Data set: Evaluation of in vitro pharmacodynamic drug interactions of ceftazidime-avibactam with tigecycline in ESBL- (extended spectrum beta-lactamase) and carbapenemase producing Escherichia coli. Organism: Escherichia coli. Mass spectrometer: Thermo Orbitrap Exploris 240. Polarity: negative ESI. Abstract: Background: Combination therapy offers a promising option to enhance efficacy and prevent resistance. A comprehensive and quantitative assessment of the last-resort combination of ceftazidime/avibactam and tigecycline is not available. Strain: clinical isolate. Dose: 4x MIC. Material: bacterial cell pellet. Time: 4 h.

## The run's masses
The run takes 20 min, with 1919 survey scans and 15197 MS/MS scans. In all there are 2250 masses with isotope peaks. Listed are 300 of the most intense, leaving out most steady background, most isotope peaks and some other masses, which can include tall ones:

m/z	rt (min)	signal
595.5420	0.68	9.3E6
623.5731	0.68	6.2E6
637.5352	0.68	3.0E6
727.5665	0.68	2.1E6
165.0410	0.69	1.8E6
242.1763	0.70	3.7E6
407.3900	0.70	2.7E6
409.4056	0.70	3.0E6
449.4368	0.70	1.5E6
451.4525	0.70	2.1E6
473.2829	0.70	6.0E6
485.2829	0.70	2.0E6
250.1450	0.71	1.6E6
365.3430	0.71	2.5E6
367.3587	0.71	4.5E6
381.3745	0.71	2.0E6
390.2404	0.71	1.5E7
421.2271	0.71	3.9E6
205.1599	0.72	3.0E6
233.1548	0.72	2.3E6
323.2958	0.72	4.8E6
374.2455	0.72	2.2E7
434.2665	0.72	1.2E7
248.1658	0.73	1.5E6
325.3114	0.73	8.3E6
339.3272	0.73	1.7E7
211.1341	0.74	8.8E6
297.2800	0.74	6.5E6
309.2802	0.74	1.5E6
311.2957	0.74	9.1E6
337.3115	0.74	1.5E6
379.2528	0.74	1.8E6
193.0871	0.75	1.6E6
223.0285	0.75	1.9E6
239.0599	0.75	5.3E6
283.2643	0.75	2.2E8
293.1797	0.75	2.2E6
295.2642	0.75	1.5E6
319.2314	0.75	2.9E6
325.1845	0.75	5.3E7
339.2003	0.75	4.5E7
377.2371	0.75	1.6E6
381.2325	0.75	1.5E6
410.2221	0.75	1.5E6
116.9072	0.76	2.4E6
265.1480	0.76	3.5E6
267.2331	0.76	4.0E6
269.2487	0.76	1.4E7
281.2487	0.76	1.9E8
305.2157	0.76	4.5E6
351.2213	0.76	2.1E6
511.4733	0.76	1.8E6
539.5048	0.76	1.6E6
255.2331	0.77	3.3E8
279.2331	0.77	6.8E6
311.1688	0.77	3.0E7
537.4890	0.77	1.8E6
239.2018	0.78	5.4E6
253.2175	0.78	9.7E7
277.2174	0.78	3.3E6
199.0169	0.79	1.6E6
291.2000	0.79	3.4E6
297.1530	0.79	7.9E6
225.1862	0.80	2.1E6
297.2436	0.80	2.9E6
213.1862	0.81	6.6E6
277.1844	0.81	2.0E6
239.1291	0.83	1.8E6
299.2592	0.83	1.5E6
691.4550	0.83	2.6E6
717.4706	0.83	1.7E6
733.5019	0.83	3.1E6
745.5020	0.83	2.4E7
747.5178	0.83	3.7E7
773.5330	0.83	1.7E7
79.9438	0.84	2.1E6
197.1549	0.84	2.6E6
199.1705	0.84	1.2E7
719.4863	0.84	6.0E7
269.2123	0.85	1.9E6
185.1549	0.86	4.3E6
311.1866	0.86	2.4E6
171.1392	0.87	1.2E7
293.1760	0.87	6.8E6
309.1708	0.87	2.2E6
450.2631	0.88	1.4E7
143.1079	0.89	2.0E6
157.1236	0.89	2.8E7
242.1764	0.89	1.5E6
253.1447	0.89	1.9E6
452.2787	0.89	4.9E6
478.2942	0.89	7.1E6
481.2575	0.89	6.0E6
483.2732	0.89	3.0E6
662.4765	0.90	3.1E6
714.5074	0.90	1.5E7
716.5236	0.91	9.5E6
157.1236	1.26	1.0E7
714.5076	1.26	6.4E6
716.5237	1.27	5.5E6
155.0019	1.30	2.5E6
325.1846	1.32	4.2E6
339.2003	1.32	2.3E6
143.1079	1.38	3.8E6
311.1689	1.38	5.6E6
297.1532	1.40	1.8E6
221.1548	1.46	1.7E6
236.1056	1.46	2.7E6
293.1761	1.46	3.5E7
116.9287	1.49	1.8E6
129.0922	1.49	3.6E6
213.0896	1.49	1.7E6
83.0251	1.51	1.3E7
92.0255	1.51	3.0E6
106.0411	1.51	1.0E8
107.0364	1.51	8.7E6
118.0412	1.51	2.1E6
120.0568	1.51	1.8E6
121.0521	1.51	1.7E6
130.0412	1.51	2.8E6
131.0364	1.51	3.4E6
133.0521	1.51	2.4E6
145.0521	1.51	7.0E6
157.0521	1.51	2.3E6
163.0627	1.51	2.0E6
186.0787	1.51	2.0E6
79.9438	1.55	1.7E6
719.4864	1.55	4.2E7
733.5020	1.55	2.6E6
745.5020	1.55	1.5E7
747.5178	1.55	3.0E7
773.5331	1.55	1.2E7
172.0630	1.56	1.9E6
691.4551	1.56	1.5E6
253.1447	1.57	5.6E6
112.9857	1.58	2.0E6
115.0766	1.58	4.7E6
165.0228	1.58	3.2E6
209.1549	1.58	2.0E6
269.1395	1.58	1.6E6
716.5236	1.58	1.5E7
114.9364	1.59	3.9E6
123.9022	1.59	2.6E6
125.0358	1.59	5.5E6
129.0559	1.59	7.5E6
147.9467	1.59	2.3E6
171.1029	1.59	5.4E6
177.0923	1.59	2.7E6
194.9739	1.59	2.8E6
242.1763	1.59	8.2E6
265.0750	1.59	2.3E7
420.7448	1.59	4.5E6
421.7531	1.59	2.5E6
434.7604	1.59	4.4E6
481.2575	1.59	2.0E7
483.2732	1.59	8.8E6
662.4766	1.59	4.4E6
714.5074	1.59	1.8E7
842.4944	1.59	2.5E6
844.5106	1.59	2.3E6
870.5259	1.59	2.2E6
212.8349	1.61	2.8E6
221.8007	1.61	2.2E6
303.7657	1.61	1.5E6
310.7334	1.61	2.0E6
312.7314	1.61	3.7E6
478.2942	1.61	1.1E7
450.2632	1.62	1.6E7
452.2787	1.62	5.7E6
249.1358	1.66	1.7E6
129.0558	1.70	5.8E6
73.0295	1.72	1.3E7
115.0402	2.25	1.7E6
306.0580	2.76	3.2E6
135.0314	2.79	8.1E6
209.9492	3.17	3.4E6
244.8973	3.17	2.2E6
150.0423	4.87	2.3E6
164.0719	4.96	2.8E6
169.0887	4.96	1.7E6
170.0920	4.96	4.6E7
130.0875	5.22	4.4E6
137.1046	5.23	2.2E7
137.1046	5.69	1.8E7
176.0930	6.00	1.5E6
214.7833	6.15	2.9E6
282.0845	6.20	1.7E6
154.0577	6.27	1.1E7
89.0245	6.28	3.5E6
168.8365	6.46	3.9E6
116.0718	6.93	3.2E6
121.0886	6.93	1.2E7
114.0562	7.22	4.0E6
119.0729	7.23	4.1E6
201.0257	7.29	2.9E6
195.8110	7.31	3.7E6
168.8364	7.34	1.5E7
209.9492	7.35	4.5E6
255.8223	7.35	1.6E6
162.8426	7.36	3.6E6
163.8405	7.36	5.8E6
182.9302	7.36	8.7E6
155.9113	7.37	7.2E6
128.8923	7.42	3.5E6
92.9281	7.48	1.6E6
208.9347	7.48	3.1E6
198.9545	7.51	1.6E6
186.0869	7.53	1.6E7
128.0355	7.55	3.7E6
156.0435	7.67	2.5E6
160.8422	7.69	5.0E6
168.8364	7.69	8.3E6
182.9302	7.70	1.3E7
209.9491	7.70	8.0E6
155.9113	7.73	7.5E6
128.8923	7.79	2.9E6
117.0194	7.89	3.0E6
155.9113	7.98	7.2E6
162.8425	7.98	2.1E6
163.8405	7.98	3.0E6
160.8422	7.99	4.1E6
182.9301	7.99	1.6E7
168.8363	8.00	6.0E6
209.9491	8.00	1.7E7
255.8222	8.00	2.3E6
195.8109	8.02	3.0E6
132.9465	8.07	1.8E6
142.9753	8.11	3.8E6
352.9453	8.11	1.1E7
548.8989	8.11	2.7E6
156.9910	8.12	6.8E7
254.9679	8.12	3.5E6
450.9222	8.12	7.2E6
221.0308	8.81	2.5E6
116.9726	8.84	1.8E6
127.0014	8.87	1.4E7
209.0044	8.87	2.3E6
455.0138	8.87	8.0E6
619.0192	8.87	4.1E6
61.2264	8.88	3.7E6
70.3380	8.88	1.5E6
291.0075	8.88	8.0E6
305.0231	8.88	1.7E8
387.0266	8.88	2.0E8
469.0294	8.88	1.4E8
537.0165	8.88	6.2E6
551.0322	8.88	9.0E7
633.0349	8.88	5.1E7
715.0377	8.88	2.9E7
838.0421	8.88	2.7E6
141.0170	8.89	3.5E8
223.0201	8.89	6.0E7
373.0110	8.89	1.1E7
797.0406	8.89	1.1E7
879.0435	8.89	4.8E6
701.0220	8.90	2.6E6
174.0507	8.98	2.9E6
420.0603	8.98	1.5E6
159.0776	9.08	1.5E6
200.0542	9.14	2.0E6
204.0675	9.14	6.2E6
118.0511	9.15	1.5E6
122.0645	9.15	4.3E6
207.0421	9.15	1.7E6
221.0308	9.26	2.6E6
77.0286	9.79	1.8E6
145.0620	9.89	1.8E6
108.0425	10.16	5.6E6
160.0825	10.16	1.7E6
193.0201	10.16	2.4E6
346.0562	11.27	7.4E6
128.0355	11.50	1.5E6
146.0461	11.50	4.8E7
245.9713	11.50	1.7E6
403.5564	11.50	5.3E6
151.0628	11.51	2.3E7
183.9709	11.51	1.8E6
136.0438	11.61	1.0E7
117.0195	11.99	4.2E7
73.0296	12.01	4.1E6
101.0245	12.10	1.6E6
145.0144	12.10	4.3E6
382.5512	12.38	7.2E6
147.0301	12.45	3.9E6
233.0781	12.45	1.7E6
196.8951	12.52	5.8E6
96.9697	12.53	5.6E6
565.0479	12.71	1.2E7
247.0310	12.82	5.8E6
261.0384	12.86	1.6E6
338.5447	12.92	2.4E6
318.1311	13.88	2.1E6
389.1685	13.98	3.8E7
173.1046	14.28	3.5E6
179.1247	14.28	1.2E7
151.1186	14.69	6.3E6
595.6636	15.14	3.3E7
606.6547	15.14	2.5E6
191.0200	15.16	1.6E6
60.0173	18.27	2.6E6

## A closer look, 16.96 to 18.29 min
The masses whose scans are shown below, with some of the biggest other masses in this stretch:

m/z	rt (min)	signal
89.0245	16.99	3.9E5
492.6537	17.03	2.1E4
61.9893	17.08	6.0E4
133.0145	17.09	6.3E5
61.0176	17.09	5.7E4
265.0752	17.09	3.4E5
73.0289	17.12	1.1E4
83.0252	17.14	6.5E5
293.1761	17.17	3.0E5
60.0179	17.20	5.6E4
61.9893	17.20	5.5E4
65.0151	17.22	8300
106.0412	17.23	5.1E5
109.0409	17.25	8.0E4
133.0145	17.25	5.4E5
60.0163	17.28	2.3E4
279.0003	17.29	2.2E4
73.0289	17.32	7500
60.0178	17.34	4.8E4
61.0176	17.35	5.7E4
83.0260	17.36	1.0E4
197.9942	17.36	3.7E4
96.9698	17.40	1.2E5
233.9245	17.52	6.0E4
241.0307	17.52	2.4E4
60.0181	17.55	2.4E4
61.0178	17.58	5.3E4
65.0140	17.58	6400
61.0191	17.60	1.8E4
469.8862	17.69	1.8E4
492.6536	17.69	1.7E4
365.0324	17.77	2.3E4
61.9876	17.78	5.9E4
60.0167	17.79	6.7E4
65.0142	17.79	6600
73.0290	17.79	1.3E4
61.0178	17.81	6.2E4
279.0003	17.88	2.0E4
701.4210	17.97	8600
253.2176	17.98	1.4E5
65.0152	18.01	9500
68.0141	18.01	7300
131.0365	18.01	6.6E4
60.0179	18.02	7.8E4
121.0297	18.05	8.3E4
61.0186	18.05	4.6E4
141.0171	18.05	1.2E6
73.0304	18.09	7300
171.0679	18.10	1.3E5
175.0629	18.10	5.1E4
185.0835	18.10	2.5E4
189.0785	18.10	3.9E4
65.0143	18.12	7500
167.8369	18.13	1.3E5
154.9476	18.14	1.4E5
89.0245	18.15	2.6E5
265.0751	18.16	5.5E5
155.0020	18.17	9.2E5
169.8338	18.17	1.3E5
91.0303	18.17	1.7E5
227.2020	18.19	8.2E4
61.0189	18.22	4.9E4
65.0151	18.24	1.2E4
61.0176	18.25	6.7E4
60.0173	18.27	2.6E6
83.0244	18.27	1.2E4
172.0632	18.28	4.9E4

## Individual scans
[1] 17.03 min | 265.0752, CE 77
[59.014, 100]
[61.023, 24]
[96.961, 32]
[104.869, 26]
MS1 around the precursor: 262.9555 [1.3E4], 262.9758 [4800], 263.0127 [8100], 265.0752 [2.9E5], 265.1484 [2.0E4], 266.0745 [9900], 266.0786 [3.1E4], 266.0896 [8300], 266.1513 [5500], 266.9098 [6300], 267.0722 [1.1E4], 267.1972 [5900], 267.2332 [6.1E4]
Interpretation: Ion formula C10H17O6S-; adduct and structure open. Confidence 0.91.
Peak assignments:
  59.014 = C2H3O2-
  96.961 = HO4S-

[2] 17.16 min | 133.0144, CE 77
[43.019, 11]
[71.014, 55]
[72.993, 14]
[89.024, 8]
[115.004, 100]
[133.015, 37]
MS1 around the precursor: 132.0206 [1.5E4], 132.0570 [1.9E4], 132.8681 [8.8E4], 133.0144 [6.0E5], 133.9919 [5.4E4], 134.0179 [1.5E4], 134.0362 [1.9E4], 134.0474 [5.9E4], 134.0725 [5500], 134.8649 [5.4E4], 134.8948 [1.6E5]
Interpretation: Malic acid, C4H6O5, [M-H]-, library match (level 2). SMILES C(=O)(O)CC(O)C(=O)O. Class: Hydroxy acids and derivatives.
Peak assignments:
  43.019 = C2H3O- loss of C2H2O4
  71.014 = C3H3O2- loss of CH2O3
  72.993 = C2HO3- loss of C2H4O2
  89.024 = C3H5O3- loss of CO2
  115.004 = C4H3O4- loss of H2O
  133.015 = C4H5O5- precursor

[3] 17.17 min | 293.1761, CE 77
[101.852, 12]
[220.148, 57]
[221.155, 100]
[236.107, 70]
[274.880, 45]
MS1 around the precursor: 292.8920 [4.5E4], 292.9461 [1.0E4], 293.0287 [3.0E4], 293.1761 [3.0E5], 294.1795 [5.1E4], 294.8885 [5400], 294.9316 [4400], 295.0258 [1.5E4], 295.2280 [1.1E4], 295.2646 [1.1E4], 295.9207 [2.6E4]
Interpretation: Ion formula C17H25O4-; adduct and structure open. Confidence 1.00.
Peak assignments:
  220.148 = C14H20O2-•
  221.155 = C14H21O2- loss of C3H4O2

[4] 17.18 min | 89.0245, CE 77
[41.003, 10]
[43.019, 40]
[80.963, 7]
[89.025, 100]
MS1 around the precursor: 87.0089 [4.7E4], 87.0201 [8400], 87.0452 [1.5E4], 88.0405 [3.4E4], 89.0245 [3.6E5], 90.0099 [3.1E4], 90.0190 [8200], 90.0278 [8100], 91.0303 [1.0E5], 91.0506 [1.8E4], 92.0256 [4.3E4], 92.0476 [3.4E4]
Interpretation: Ion formula C3H5O3-; adduct and structure open. Confidence 1.00. Likely class: Hydroxy acids and derivatives.
Peak assignments:
  41.003 = C2HO- loss of CH4O2
  43.019 = C2H3O- loss of CH2O2
  89.025 = C3H5O3- precursor

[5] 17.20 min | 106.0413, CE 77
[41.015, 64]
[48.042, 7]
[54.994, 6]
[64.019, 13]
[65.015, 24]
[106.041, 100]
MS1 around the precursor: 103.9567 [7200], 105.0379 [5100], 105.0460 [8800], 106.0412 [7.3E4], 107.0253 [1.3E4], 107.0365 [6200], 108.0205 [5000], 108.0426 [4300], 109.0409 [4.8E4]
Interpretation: Ion formula C5H4N3-; adduct and structure open. Confidence 1.00.
Peak assignments:
  64.019 = C4H2N- loss of CH2N2
  65.015 = C3HN2- loss of C2H3N
  106.041 = C5H4N3- precursor

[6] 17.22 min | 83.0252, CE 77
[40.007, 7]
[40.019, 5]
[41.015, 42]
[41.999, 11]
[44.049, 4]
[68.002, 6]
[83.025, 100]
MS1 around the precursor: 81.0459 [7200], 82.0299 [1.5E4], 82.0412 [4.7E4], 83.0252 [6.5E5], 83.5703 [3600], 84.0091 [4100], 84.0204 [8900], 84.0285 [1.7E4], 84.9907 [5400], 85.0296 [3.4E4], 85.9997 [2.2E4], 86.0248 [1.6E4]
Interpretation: Ion C3H3N2O-, likely [M-H]- of C3H4N2O; structure open. Confidence 0.98.
Peak assignments:
  40.019 = C2H2N- loss of HNCO
  41.999 = CNO- loss of C2H3N
  68.002 = C2N2O-•
  83.025 = C3H3N2O- precursor
Possible structures for C3H4N2O [M-H]- (probability):
  N-cyanoacetamide, CC(=O)NC#N (0.31)
  other (0.69)

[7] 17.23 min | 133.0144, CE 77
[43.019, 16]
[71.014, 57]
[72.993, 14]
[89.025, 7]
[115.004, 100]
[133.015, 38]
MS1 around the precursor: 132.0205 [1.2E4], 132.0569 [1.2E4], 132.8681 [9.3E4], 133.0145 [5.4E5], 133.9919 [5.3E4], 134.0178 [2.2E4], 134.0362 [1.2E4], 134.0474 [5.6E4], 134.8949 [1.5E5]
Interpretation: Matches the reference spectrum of Malic acid. Formula C4H6O5, ion [M-H]-, structure O=C(O)CC(O)C(=O)O. Regioisomers cannot be ruled out by MS2. Class: Organic acids and derivatives > Hydroxy acids and derivatives.
Peak assignments:
  43.019 = C2H3O- loss of C2H2O4
  71.014 = C3H3O2- loss of CH2O3
  72.993 = C2HO3- loss of C2H4O2
  89.025 = C3H5O3- loss of CO2
  115.004 = C4H3O4- loss of H2O
  133.015 = C4H5O5- precursor

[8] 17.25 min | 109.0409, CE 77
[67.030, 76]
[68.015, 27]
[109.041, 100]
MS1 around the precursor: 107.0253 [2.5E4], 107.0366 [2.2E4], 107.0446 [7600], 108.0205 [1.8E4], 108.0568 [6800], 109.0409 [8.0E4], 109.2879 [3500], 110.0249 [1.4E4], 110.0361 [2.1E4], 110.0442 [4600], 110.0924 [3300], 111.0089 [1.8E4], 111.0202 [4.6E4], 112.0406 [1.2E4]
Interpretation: Ion C5H5N2O-, likely [M-H]- of C5H6N2O; structure open. Confidence 0.98.
Peak assignments:
  67.030 = C3H3N2- loss of C2H2O
  68.015 = C3H2NO- loss of C2H3N
  109.041 = C5H5N2O- precursor

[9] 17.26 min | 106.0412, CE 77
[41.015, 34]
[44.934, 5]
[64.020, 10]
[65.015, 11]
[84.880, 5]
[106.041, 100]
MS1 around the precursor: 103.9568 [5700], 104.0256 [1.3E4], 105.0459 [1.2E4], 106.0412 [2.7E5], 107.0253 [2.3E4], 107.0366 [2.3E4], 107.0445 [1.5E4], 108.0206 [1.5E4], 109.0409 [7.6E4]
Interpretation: Ion formula C5H4N3-; adduct and structure open. Confidence 1.00.
Peak assignments:
  64.020 = C4H2N- loss of CH2N2
  65.015 = C3HN2- loss of C2H3N
  106.041 = C5H4N3- precursor

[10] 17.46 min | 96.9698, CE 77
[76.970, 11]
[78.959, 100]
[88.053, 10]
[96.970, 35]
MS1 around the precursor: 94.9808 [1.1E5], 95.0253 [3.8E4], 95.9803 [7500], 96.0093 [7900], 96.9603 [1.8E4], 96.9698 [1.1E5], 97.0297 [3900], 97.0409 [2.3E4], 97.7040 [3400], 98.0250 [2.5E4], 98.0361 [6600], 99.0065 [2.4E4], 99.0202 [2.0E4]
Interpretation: Ion formula CH2ClO3-; adduct and structure open. Confidence 0.92.
Peak assignments:
  78.959 = CClO2- loss of H2O
  96.970 = CH2ClO3- precursor
Possible structures for CH3ClO3 [M-H]- (probability):
  chloromethanetriol, OC(O)(O)Cl (0.28)
  other (0.72)

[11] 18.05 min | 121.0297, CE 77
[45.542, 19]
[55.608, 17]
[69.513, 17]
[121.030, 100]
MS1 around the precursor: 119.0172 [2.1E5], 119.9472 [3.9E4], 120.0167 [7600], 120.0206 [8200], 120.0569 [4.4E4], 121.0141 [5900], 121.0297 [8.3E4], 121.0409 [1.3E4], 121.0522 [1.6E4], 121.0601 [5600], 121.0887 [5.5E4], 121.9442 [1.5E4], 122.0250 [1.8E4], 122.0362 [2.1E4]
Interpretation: Ion formula C7H5O2-; adduct and structure open. A better scan would help confirm this. The spectrum may be mixed.

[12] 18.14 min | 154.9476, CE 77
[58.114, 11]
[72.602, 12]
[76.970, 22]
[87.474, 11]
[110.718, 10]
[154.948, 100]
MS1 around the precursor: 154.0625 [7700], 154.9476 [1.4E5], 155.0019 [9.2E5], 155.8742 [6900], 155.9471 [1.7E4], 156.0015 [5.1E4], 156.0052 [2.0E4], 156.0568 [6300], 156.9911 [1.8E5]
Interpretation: Ion formula probably C2H3O4S2-. A better scan would help confirm this. The spectrum may be mixed.

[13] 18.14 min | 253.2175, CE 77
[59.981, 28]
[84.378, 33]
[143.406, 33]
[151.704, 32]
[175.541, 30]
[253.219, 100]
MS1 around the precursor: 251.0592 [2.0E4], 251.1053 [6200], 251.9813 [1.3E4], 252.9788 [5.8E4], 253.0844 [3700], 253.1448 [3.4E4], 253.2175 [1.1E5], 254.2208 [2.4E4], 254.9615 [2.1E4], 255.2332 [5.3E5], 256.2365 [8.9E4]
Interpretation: Ion formula C16H29O2-; adduct and structure open. A better scan would help confirm this. Much of the strong signal is not assigned to this ion.

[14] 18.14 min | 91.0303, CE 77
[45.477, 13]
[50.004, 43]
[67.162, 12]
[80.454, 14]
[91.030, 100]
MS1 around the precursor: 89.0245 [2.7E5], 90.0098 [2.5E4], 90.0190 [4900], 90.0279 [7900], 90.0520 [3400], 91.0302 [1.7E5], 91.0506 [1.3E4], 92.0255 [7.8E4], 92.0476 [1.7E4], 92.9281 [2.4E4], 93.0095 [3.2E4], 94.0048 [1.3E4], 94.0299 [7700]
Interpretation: Ion C5H3N2-, likely [M-H]- of C5H4N2; structure open. A better scan would help confirm this. Confidence 0.86.
Peak assignments:
  50.004 = C3N- loss of C2H3N
  91.030 = C5H3N2- precursor
Possible structures for C5H4N2 [M-H]- (probability):
  Pyrrole-2-carbonitrile, N#Cc1ccc[nH]1 (0.37)
  1H-pyrrole-3-carbonitrile, N#Cc1cc[nH]c1 (0.06)
  other (0.57)

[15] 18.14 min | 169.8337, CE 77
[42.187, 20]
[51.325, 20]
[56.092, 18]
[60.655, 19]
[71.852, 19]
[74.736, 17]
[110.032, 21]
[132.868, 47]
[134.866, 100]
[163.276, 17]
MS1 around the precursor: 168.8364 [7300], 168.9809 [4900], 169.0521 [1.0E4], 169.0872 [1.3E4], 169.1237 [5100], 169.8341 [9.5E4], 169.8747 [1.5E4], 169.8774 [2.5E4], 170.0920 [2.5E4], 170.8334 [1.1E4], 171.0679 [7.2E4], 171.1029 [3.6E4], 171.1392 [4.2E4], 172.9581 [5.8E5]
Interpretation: Likely inorganic or metal-containing ion. A better scan would help confirm this. Confidence 0.78.

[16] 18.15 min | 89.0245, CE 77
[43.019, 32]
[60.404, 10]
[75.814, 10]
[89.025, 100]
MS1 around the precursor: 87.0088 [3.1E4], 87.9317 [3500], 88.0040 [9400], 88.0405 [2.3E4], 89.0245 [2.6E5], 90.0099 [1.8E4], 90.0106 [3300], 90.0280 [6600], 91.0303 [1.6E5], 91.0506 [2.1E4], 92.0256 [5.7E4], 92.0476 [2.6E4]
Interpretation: Ion formula C3H5O3-; adduct and structure open. A better scan would help confirm this. Confidence 0.98.
Peak assignments:
  43.019 = C2H3O- loss of CH2O2
  89.025 = C3H5O3- precursor

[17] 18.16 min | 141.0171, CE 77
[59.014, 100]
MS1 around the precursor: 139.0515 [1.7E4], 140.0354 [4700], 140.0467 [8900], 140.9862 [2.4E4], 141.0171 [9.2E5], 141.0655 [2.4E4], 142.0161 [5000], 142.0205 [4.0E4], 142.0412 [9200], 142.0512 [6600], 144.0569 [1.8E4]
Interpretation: Ion formula probably C4H6NaO4-. Another ion of the same compound would help confirm this. Confidence 0.78.
Peak assignments:
  59.014 = C2H3O2- loss of C2H3NaO2

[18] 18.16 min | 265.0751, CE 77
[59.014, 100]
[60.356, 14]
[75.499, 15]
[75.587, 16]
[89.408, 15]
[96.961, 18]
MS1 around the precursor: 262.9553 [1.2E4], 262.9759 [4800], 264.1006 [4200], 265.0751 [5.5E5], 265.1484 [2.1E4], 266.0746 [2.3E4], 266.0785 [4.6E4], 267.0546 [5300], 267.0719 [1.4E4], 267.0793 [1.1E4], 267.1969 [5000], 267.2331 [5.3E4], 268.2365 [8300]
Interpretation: Ion formula probably C10H17O6S-. A better scan would help confirm this. Confidence 0.88.
Peak assignments:
  59.014 = C2H3O2-
  96.961 = HO4S-

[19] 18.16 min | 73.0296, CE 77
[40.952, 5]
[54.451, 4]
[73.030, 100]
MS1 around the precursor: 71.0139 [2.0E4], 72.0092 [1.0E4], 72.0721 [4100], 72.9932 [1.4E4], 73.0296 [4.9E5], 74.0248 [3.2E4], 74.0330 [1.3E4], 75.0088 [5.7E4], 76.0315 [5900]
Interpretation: Ion formula probably C3H5O2-. A better scan would help confirm this.

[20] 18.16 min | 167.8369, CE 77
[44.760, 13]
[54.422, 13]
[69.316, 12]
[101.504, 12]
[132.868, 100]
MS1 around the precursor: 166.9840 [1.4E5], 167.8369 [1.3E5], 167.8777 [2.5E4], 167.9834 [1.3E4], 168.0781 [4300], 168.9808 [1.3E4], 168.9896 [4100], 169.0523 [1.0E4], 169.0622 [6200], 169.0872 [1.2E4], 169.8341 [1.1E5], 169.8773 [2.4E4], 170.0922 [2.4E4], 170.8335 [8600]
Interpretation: Likely inorganic or metal-containing ion. A better scan would help confirm this. Confidence 0.78.

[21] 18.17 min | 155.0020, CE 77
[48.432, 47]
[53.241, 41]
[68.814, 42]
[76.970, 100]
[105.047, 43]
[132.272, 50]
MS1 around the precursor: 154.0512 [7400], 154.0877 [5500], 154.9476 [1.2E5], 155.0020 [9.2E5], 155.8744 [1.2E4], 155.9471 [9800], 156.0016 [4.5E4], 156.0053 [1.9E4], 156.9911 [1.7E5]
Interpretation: Ion formula probably C3H7O5S-. A better scan would help confirm this.

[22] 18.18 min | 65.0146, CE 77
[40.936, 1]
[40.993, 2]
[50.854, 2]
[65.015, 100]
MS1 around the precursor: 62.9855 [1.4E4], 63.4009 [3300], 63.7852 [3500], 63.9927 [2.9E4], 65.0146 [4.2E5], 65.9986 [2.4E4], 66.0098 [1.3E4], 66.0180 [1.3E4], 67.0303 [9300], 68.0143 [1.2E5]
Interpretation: Ion formula C3HN2-; adduct and structure open. A better scan would help confirm this.

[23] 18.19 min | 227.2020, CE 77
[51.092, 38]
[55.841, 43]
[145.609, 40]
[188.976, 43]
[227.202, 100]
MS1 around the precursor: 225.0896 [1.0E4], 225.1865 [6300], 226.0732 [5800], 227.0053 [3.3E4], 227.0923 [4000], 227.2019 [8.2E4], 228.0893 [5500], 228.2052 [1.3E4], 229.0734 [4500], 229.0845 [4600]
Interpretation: Ion formula probably C14H27O2-. A better scan would help confirm this. Much of the strong signal is not assigned to this ion.

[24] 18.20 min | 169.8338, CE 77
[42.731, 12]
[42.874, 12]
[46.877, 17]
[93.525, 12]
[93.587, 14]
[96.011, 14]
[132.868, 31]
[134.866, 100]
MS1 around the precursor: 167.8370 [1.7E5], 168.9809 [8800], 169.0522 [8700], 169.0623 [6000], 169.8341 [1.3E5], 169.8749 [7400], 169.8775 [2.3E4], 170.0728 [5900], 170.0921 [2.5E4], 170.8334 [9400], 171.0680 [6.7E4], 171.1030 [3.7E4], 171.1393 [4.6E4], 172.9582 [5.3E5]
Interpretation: Likely inorganic or metal-containing ion. A better scan would help confirm this. Confidence 0.78.

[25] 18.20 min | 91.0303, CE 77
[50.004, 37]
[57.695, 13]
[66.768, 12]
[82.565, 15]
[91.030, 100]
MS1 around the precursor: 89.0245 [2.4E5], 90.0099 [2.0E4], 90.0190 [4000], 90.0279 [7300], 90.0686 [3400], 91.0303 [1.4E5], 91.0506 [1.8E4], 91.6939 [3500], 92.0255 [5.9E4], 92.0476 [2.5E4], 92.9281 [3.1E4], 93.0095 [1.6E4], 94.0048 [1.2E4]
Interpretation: Ion formula C5H3N2-; adduct and structure open. A better scan would help confirm this.

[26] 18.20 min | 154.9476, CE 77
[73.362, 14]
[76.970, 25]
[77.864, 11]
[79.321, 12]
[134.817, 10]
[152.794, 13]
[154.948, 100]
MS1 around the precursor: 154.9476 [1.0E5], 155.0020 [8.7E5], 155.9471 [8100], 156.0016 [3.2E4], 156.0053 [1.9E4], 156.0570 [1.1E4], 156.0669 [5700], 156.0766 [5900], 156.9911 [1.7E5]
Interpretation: Ion formula probably C2H3O4S2-. A better scan would help confirm this. The spectrum may be mixed.

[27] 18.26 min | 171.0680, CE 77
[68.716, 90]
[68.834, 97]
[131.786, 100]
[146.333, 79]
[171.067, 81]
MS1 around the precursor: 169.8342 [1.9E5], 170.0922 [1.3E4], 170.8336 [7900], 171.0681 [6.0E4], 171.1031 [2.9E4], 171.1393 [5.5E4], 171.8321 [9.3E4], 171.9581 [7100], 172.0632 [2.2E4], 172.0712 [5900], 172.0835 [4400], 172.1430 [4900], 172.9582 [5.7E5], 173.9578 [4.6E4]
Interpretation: Ion formula C9H7N4-; adduct and structure open. A better scan would help confirm this. Much of the strong signal is not assigned to this ion. The spectrum may be mixed.

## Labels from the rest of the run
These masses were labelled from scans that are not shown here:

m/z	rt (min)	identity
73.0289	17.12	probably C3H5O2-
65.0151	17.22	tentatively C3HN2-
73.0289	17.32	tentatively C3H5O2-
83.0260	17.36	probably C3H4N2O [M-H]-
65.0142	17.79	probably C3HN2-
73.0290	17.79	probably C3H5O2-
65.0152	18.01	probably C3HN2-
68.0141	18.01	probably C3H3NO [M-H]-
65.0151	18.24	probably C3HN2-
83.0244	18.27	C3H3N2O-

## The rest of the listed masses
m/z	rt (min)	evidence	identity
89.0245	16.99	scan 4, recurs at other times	C3H5O3- (perhaps background, or a peak's tail)
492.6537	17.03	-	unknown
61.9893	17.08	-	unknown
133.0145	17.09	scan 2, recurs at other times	putatively Malic acid, C4H6O5 [M-H]- (perhaps background, or a peak's tail)
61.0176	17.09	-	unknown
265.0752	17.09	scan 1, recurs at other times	C10H17O6S- (perhaps background, or a peak's tail)
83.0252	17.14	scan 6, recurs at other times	probably C3H4N2O [M-H]- (perhaps background, or a peak's tail)
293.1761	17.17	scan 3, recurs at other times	C17H25O4- (perhaps background, or a peak's tail)
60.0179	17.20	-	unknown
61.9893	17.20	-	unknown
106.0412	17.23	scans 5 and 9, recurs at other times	C5H4N3- (perhaps background, or a peak's tail)
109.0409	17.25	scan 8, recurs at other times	probably C5H6N2O [M-H]- (perhaps background, or a peak's tail)
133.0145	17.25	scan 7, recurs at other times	putatively Malic acid, C4H6O5 [M-H]- (perhaps background, or a peak's tail)
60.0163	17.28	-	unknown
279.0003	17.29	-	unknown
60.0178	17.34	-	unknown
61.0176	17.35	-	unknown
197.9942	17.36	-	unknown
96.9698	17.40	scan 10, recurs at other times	CH2ClO3- (perhaps background, or a peak's tail)
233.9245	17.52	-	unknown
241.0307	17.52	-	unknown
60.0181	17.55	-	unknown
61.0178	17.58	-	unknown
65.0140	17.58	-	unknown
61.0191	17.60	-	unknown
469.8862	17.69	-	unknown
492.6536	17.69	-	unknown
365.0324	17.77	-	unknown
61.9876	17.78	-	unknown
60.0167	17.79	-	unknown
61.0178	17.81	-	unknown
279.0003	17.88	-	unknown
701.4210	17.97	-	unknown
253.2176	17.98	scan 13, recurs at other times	probably C16H29O2- (the spectrum may be mixed) (perhaps background, or a peak's tail)
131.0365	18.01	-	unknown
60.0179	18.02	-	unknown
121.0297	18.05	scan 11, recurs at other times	probably C7H5O2- (the spectrum may be mixed) (perhaps background, or a peak's tail)
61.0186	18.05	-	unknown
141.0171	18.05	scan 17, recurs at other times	tentatively C4H6NaO4- (perhaps background, or a peak's tail)
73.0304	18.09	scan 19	tentatively C3H5O2-
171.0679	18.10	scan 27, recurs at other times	probably C9H7N4- (the spectrum may be mixed) (perhaps background, or a peak's tail)
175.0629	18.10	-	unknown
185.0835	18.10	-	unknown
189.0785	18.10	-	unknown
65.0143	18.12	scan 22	probably C3HN2-
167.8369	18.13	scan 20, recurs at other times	probably an inorganic or metal-containing ion (perhaps background, or a peak's tail)
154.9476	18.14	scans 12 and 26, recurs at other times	tentatively C2H3O4S2- (the spectrum may be mixed) (perhaps background, or a peak's tail)
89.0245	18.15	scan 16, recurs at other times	probably C3H5O3- (perhaps background, or a peak's tail)
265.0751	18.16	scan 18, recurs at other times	tentatively C10H17O6S- (perhaps background, or a peak's tail)
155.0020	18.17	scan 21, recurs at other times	tentatively C3H7O5S- (perhaps background, or a peak's tail)
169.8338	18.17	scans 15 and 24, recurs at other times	probably an inorganic or metal-containing ion (perhaps background, or a peak's tail)
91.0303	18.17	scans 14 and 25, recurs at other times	probably C5H4N2 [M-H]- (perhaps background, or a peak's tail)
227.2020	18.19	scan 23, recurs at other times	tentatively C14H27O2- (the spectrum may be mixed) (perhaps background, or a peak's tail)
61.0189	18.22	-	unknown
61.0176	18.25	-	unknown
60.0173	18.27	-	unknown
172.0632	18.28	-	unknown